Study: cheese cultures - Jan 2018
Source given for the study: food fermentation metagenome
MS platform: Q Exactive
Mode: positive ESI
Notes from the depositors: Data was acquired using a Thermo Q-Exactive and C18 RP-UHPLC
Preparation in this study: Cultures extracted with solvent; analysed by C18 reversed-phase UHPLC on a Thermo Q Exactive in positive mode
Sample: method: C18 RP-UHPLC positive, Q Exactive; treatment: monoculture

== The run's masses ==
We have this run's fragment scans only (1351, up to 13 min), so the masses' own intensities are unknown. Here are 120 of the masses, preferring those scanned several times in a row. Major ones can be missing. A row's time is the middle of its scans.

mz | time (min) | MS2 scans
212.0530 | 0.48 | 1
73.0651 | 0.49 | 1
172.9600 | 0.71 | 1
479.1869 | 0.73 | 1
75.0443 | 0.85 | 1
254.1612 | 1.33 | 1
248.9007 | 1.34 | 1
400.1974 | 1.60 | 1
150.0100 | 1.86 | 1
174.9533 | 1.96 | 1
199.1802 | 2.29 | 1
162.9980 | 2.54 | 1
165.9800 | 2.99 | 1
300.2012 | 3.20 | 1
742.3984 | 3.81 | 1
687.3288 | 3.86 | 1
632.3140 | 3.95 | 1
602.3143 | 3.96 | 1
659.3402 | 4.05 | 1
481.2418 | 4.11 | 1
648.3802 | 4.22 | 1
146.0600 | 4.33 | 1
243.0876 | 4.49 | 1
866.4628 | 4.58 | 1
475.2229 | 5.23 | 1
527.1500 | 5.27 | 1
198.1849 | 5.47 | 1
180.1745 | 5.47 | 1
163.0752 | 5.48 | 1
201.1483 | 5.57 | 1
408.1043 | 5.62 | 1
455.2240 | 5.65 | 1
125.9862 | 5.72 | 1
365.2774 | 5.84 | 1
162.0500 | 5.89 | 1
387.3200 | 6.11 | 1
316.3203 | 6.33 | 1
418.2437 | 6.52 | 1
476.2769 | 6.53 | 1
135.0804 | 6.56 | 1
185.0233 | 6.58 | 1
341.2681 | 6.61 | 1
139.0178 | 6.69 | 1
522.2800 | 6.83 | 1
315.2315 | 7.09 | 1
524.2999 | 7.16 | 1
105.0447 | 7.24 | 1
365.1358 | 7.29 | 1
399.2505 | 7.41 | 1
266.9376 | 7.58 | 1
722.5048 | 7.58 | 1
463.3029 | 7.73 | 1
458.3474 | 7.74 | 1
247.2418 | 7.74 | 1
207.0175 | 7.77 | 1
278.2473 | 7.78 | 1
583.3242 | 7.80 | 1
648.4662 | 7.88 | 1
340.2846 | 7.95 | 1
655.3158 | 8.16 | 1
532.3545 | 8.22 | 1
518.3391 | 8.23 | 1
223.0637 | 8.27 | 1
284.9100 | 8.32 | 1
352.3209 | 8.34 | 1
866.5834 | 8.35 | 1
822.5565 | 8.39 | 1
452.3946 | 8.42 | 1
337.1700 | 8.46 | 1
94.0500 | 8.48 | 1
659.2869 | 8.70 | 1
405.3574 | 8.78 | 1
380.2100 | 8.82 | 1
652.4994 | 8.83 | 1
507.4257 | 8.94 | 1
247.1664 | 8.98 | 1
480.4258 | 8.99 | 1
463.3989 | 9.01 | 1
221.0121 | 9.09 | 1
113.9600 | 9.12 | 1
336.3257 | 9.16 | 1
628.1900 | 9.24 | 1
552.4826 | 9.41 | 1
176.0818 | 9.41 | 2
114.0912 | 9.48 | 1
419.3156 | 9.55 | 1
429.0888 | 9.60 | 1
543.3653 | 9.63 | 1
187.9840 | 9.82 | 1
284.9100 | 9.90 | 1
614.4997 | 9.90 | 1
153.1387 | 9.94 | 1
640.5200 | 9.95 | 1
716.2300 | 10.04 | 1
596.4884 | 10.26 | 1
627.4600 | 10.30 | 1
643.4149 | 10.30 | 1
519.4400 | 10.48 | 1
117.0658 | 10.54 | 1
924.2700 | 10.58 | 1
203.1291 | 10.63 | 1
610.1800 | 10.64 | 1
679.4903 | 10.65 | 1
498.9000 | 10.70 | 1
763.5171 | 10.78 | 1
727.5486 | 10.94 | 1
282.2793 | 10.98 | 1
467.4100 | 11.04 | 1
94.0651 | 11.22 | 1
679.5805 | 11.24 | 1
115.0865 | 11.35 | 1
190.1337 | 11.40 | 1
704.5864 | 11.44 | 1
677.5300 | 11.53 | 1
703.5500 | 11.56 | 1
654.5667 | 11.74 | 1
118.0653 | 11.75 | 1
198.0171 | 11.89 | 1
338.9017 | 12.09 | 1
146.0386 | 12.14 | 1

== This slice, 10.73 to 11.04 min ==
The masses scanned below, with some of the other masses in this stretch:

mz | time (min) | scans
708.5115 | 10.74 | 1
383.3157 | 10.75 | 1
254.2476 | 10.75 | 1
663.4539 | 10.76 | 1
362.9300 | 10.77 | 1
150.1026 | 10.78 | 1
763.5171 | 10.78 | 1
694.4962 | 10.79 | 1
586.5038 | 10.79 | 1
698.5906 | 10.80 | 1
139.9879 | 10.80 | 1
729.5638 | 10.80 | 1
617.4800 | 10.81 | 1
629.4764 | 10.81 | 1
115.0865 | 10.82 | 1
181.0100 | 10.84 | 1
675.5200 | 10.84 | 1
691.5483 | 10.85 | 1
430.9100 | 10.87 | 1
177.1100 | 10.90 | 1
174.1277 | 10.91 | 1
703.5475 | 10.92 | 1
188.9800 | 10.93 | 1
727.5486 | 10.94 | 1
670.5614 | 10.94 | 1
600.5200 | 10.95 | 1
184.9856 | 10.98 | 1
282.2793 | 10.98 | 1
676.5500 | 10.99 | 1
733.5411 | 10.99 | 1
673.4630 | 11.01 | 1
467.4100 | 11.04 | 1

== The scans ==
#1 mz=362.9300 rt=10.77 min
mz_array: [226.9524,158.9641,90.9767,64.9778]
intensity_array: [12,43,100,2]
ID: Likely salt cluster ion. Estimated probability 0.97.

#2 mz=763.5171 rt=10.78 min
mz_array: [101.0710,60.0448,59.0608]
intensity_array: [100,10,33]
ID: Fragments with one fitting formula: 101.0710 C4H9N2O+, 60.0448 C2H6NO+, 59.0608 C2H7N2+. Formula: undetermined. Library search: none.

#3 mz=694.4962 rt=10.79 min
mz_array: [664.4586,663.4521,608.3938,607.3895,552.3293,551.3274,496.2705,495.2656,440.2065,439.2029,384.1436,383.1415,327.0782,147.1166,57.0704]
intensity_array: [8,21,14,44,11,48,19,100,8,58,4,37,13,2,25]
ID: Losses from the precursor: CH5N to 663.4521. Fragments with one fitting formula: 57.0704 C4H9+. Formula: undetermined. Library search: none.

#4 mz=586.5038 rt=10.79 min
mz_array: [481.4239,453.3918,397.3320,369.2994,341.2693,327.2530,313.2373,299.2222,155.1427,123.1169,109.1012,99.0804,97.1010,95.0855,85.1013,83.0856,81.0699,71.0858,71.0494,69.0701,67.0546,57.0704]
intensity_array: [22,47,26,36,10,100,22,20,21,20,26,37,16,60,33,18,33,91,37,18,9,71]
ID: Lipid: TG 31:0 (C34H64O6, [M+NH4]+).
Peaks: 57.0704 C4H9+; 67.0546 C5H7+; 69.0701 C5H9+; 71.0494 C4H7O+; 71.0858 C5H11+; 81.0699 C6H9+; 83.0856 C6H11+; 85.1013 C6H13+; 95.0855 C7H11+; 97.1010 C7H13+; 99.0804 C6H11O+; 109.1012 C8H13+; 123.1169 C9H15+; 155.1427 C10H19O+; 299.2222 C17H31O4+; 313.2373 C18H33O4+; 327.2530 C19H35O4+; 341.2693 C20H37O4+; 369.2994 C22H41O4+; 397.3320 C24H45O4+ (C10H23NO2 lost); 453.3918 C28H53O4+ (C6H15NO2 lost); 481.4239 C30H57O4+ (C4H11NO2 lost)

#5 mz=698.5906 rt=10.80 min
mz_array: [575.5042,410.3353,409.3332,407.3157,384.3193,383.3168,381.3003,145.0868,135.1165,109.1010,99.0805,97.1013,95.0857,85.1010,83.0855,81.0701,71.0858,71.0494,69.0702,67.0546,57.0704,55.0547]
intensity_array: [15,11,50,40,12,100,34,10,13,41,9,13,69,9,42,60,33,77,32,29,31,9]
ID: Tentative composition C41H80NO7+.
Peaks: 55.0547 C4H7+; 57.0704 C4H9+; 67.0546 C5H7+; 69.0702 C5H9+; 71.0494 C4H7O+; 71.0858 C5H11+; 81.0701 C6H9+; 83.0855 C6H11+; 85.1010 C6H13+; 95.0857 C7H11+; 97.1013 C7H13+; 99.0805 C6H11O+; 109.1010 C8H13+; 135.1165 C10H15+; 145.0868 C7H13O3+; 381.3003 C23H41O4+; 383.3168 C23H43O4+; 409.3332 C25H45O4+

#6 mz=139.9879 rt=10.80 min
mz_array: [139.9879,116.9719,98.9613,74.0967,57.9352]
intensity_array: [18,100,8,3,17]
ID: Likely nickel adduct ion: NiC4H6N2+. Estimated probability 0.60.

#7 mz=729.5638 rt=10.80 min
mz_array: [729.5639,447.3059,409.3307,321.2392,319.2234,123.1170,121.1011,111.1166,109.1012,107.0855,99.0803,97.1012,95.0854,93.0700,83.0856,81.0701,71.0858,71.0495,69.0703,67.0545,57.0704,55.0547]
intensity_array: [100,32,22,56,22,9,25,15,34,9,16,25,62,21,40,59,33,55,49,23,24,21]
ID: Tentative composition C43H78NaO7+.
Peaks: 55.0547 C4H7+; 57.0704 C4H9+; 67.0545 C5H7+; 69.0703 C5H9+; 71.0495 C4H7O+; 71.0858 C5H11+; 81.0701 C6H9+; 83.0856 C6H11+; 93.0700 C7H9+; 95.0854 C7H11+; 97.1012 C7H13+; 99.0803 C6H11O+; 107.0855 C8H11+; 109.1012 C8H13+; 111.1166 C8H15+; 121.1011 C9H13+; 123.1170 C9H15+; 319.2234 C18H32NaO3+; 321.2392 C18H34NaO3+; 447.3059 C25H44NaO5+; 729.5639 precursor

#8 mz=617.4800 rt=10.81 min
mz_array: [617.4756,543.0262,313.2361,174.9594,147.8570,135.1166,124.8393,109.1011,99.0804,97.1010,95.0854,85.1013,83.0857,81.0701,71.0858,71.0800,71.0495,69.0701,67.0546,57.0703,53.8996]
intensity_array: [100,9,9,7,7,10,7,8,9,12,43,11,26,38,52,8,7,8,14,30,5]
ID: Tentative composition C38H65O6+.
Peaks: 57.0703 C4H9+; 67.0546 C5H7+; 69.0701 C5H9+; 71.0495 C4H7O+; 71.0858 C5H11+; 81.0701 C6H9+; 83.0857 C6H11+; 85.1013 C6H13+; 95.0854 C7H11+; 97.1010 C7H13+; 99.0804 C6H11O+; 109.1011 C8H13+; 135.1166 C10H15+; 313.2361 C18H33O4+; 617.4756 precursor

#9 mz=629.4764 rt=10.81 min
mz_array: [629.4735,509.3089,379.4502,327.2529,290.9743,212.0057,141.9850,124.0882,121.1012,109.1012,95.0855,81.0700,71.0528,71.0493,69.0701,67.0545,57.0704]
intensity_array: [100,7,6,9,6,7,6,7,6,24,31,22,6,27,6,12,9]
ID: Tentative formulas, best first: C39H65O6+ 0.65. Top candidate: [M+H]+ of C39H64O6. If C39H65O6+: assigned product ions: 327.2529 C19H35O4+, 121.1012 C9H13+, 109.1012 C8H13+, 95.0855 C7H11+, 81.0700 C6H9+, 71.0493 C4H7O+, 69.0701 C5H9+, 67.0545 C5H7+, 57.0704 C4H9+. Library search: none.

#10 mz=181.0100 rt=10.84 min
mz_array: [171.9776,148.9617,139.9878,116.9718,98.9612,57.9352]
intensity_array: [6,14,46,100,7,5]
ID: Likely inorganic or metal-containing ion. Estimated probability 0.80.

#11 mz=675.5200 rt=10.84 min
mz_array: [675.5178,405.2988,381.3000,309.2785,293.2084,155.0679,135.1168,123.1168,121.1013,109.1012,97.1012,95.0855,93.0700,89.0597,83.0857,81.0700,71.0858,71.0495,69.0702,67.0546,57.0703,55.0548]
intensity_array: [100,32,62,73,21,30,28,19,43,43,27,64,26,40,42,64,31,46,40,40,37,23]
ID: Tentative composition C39H72NaO7+.
Peaks: 55.0548 C4H7+; 57.0703 C4H9+; 67.0546 C5H7+; 69.0702 C5H9+; 71.0495 C4H7O+; 71.0858 C5H11+; 81.0700 C6H9+; 83.0857 C6H11+; 93.0700 C7H9+; 95.0855 C7H11+; 97.1012 C7H13+; 109.1012 C8H13+; 121.1013 C9H13+; 123.1168 C9H15+; 135.1168 C10H15+; 155.0679 C6H12NaO3+; 293.2084 C16H30NaO3+; 309.2785 C20H37O2+; 381.3000 C23H41O4+; 675.5178 precursor

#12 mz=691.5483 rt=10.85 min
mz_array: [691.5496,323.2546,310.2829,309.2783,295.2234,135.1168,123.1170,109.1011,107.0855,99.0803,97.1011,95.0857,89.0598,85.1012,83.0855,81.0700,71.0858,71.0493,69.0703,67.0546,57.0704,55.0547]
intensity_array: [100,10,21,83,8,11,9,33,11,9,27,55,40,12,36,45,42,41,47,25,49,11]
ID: Fragments with one fitting formula: 135.1168 C10H15+, 123.1170 C9H15+, 109.1011 C8H13+, 107.0855 C8H11+, 99.0803 C6H11O+, 97.1011 C7H13+, 95.0857 C7H11+, 89.0598 C4H9O2+, 85.1012 C6H13+, 83.0855 C6H11+, 81.0700 C6H9+, 71.0858 C5H11+, 71.0493 C4H7O+, 69.0703 C5H9+, 67.0546 C5H7+, 57.0704 C4H9+, 55.0547 C4H7+. Tentative formulas, best first: C42H75O7+ 0.32; C40H76NaO7+ 0.20. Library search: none.

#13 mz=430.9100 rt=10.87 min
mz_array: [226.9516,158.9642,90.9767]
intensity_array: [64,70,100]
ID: Likely salt cluster ion. Estimated probability 0.80.

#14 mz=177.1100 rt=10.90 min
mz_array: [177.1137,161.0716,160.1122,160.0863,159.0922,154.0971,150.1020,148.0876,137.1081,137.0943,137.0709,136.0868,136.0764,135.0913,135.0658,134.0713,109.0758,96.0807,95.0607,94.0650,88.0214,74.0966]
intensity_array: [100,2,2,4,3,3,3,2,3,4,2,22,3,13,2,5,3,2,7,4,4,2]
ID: Fragments with one fitting formula: 109.0758 C6H9N2+, 96.0807 C6H10N+, 95.0607 C5H7N2+, 94.0650 C6H8N+, 74.0966 C4H12N+. Formula: undetermined. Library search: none.

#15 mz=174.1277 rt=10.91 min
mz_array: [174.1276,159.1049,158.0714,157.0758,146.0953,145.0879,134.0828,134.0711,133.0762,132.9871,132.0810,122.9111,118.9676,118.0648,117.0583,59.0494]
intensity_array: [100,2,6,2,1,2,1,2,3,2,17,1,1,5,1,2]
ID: [M+H]+ of C12H15N; best candidate, uncertain: 2,2,4-Trimethyl-1,2-dihydroquinoline, CC1=CC(C)(C)Nc2ccccc21. Estimated probability 0.60.
Peaks: 118.0648 C8H8N+ (C4H8 lost); 132.0810 C9H10N+ (C3H6 lost); 159.1049 C11H13N+•; 174.1276 precursor
Chance of each structure for C12H15N [M+H]+: 2,2,4-Trimethyl-1,2-dihydroquinoline, CC1=CC(C)(C)Nc2ccccc21 (60%); something else (40%)

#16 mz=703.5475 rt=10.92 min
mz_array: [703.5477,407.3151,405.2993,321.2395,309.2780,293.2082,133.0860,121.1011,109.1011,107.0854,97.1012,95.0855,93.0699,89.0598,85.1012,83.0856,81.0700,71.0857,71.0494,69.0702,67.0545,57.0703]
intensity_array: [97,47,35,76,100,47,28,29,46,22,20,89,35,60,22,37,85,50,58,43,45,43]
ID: Tentative composition C41H76NaO7+.
Peaks: 57.0703 C4H9+; 67.0545 C5H7+; 69.0702 C5H9+; 71.0494 C4H7O+; 71.0857 C5H11+; 81.0700 C6H9+; 83.0856 C6H11+; 85.1012 C6H13+; 93.0699 C7H9+; 95.0855 C7H11+; 97.1012 C7H13+; 107.0854 C8H11+; 109.1011 C8H13+; 121.1011 C9H13+; 293.2082 C16H30NaO3+; 309.2780 C20H37O2+; 321.2395 C18H34NaO3+; 703.5477 precursor

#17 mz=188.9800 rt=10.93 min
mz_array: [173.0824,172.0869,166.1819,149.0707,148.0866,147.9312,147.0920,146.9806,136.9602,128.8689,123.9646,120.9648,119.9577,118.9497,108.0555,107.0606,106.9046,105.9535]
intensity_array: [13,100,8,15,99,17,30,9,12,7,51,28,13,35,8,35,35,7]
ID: Formula: undetermined. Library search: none.

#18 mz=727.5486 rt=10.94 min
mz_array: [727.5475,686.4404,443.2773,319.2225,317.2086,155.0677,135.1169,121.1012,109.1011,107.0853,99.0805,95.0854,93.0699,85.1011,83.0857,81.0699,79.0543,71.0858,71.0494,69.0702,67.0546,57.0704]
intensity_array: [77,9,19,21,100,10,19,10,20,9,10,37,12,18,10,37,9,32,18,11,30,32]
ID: Fragments with one fitting formula: 135.1169 C10H15+, 121.1012 C9H13+, 109.1011 C8H13+, 107.0853 C8H11+, 99.0805 C6H11O+, 95.0854 C7H11+, 93.0699 C7H9+, 85.1011 C6H13+, 83.0857 C6H11+, 81.0699 C6H9+, 79.0543 C6H7+, 71.0858 C5H11+, 71.0494 C4H7O+, 69.0702 C5H9+, 67.0546 C5H7+, 57.0704 C4H9+. Formula: undetermined. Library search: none.

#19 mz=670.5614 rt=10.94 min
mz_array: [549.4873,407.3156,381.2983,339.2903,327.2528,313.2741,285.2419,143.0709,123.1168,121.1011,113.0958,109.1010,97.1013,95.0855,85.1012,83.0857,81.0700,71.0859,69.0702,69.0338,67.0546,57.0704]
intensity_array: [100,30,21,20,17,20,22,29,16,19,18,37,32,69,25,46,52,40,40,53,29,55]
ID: Tentative composition C39H76NO7+.
Peaks: 57.0704 C4H9+; 67.0546 C5H7+; 69.0338 C4H5O+; 69.0702 C5H9+; 71.0859 C5H11+; 81.0700 C6H9+; 83.0857 C6H11+; 85.1012 C6H13+; 95.0855 C7H11+; 97.1013 C7H13+; 109.1010 C8H13+; 113.0958 C7H13O+; 121.1011 C9H13+; 123.1168 C9H15+; 143.0709 C7H11O3+; 285.2419 C17H33O3+; 313.2741 C19H37O3+; 327.2528 C19H35O4+; 339.2903 C21H39O3+; 381.2983 C23H41O4+; 549.4873 C35H65O4+ (C4H11NO3 lost)

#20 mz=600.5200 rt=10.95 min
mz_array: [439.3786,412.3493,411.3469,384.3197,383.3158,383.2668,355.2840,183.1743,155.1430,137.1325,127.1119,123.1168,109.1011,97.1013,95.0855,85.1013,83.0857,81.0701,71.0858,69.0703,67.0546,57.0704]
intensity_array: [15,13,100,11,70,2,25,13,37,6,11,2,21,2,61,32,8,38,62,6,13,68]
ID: triacylglycerol; TG 32:0; C35H66O6; [M+NH4]+.
Peaks: 57.0704 C4H9+; 67.0546 C5H7+; 69.0703 C5H9+; 71.0858 C5H11+; 81.0701 C6H9+; 83.0857 C6H11+; 85.1013 C6H13+; 95.0855 C7H11+; 109.1011 C8H13+; 127.1119 C8H15O+; 137.1325 C10H17+; 155.1430 C10H19O+; 183.1743 C12H23O+; 355.2840 C21H39O4+; 383.3158 C23H43O4+; 411.3469 C25H47O4+ (C10H23NO2 lost); 439.3786 C27H51O4+ (C8H19NO2 lost)

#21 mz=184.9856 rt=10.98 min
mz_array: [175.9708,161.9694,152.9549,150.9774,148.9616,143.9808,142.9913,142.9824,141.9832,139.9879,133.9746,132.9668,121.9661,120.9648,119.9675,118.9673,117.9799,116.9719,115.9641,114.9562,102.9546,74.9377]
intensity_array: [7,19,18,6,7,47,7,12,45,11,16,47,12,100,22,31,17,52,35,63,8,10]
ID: Likely inorganic or metal-containing ion. Estimated probability 0.80.

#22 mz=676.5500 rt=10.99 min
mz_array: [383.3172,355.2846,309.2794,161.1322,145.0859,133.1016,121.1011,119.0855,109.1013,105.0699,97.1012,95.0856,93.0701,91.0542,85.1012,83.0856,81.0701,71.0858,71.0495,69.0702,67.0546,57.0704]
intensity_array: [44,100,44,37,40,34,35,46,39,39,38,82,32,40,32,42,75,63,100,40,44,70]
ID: Ion C41H74NO6+, likely [M+NH4]+ of C41H70O6; structure open. Estimated probability 0.96.
Peaks: 57.0704 C4H9+; 67.0546 C5H7+; 69.0702 C5H9+; 71.0495 C4H7O+; 71.0858 C5H11+; 81.0701 C6H9+; 83.0856 C6H11+; 85.1012 C6H13+; 91.0542 C7H7+; 93.0701 C7H9+; 95.0856 C7H11+; 97.1012 C7H13+; 105.0699 C8H9+; 109.1013 C8H13+; 119.0855 C9H11+; 121.1011 C9H13+; 133.1016 C10H13+; 145.0859 C7H13O3+; 161.1322 C12H17+; 309.2794 C20H37O2+; 355.2846 C21H39O4+; 383.3172 C23H43O4+

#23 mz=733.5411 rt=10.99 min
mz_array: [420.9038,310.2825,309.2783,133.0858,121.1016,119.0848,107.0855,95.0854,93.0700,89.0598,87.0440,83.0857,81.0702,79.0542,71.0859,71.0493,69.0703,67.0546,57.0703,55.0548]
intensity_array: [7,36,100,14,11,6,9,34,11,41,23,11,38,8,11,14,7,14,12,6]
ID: Fragments with one fitting formula: 133.0858 C6H13O3+, 121.1016 C9H13+, 119.0848 C9H11+, 107.0855 C8H11+, 95.0854 C7H11+, 93.0700 C7H9+, 89.0598 C4H9O2+, 87.0440 C4H7O2+, 83.0857 C6H11+, 81.0702 C6H9+, 79.0542 C6H7+, 71.0859 C5H11+, 71.0493 C4H7O+, 69.0703 C5H9+, 67.0546 C5H7+, 57.0703 C4H9+, 55.0548 C4H7+. Formula: undetermined. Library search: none.

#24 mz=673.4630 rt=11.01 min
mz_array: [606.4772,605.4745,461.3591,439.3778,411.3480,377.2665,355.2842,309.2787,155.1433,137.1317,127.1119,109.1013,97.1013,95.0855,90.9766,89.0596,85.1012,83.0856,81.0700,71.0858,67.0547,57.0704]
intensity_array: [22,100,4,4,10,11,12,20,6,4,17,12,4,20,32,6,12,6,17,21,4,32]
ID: Fragments with one fitting formula: 155.1433 C10H19O+, 127.1119 C8H15O+, 109.1013 C8H13+, 95.0855 C7H11+, 89.0596 C4H9O2+, 85.1012 C6H13+, 83.0856 C6H11+, 81.0700 C6H9+, 71.0858 C5H11+, 57.0704 C4H9+. Formula: undetermined. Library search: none.

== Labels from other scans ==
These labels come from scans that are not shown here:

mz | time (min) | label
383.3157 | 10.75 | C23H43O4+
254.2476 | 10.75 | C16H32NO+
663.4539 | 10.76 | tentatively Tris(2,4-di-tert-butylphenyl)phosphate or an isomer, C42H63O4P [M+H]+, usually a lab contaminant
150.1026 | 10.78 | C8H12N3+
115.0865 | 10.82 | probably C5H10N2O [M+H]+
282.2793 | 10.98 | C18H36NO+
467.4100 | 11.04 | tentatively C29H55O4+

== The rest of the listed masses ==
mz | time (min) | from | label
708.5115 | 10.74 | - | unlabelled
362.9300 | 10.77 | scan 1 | probably a salt cluster ion
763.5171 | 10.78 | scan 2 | unlabelled
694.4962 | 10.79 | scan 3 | unlabelled
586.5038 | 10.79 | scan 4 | TG 31:0, C34H64O6 [M+NH4]+
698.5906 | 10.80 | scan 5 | tentatively C41H80NO7+
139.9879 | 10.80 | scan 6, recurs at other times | probably a nickel adduct ion (perhaps background, or a peak's tail)
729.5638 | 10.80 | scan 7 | tentatively C43H78NaO7+
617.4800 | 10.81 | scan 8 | tentatively C38H65O6+
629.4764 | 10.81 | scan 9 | unlabelled
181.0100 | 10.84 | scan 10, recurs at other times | probably an inorganic or metal-containing ion (perhaps background, or a peak's tail)
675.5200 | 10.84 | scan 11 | tentatively C39H72NaO7+
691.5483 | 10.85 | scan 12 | unlabelled
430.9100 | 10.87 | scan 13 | probably a salt cluster ion
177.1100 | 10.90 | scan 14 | unlabelled
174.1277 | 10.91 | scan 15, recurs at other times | tentatively 2,2,4-Trimethyl-1,2-dihydroquinoline, C12H15N [M+H]+, usually a lab contaminant (perhaps background, or a peak's tail)
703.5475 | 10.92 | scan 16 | tentatively C41H76NaO7+
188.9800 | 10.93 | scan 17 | unlabelled
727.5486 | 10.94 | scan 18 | unlabelled
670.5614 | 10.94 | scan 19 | tentatively C39H76NO7+
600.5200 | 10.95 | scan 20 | TG 32:0, C35H66O6 [M+NH4]+
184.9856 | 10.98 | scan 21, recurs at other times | probably an inorganic or metal-containing ion (perhaps background, or a peak's tail)
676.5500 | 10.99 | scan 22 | probably C41H70O6 [M+NH4]+
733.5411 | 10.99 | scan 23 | unlabelled
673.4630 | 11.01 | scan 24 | unlabelled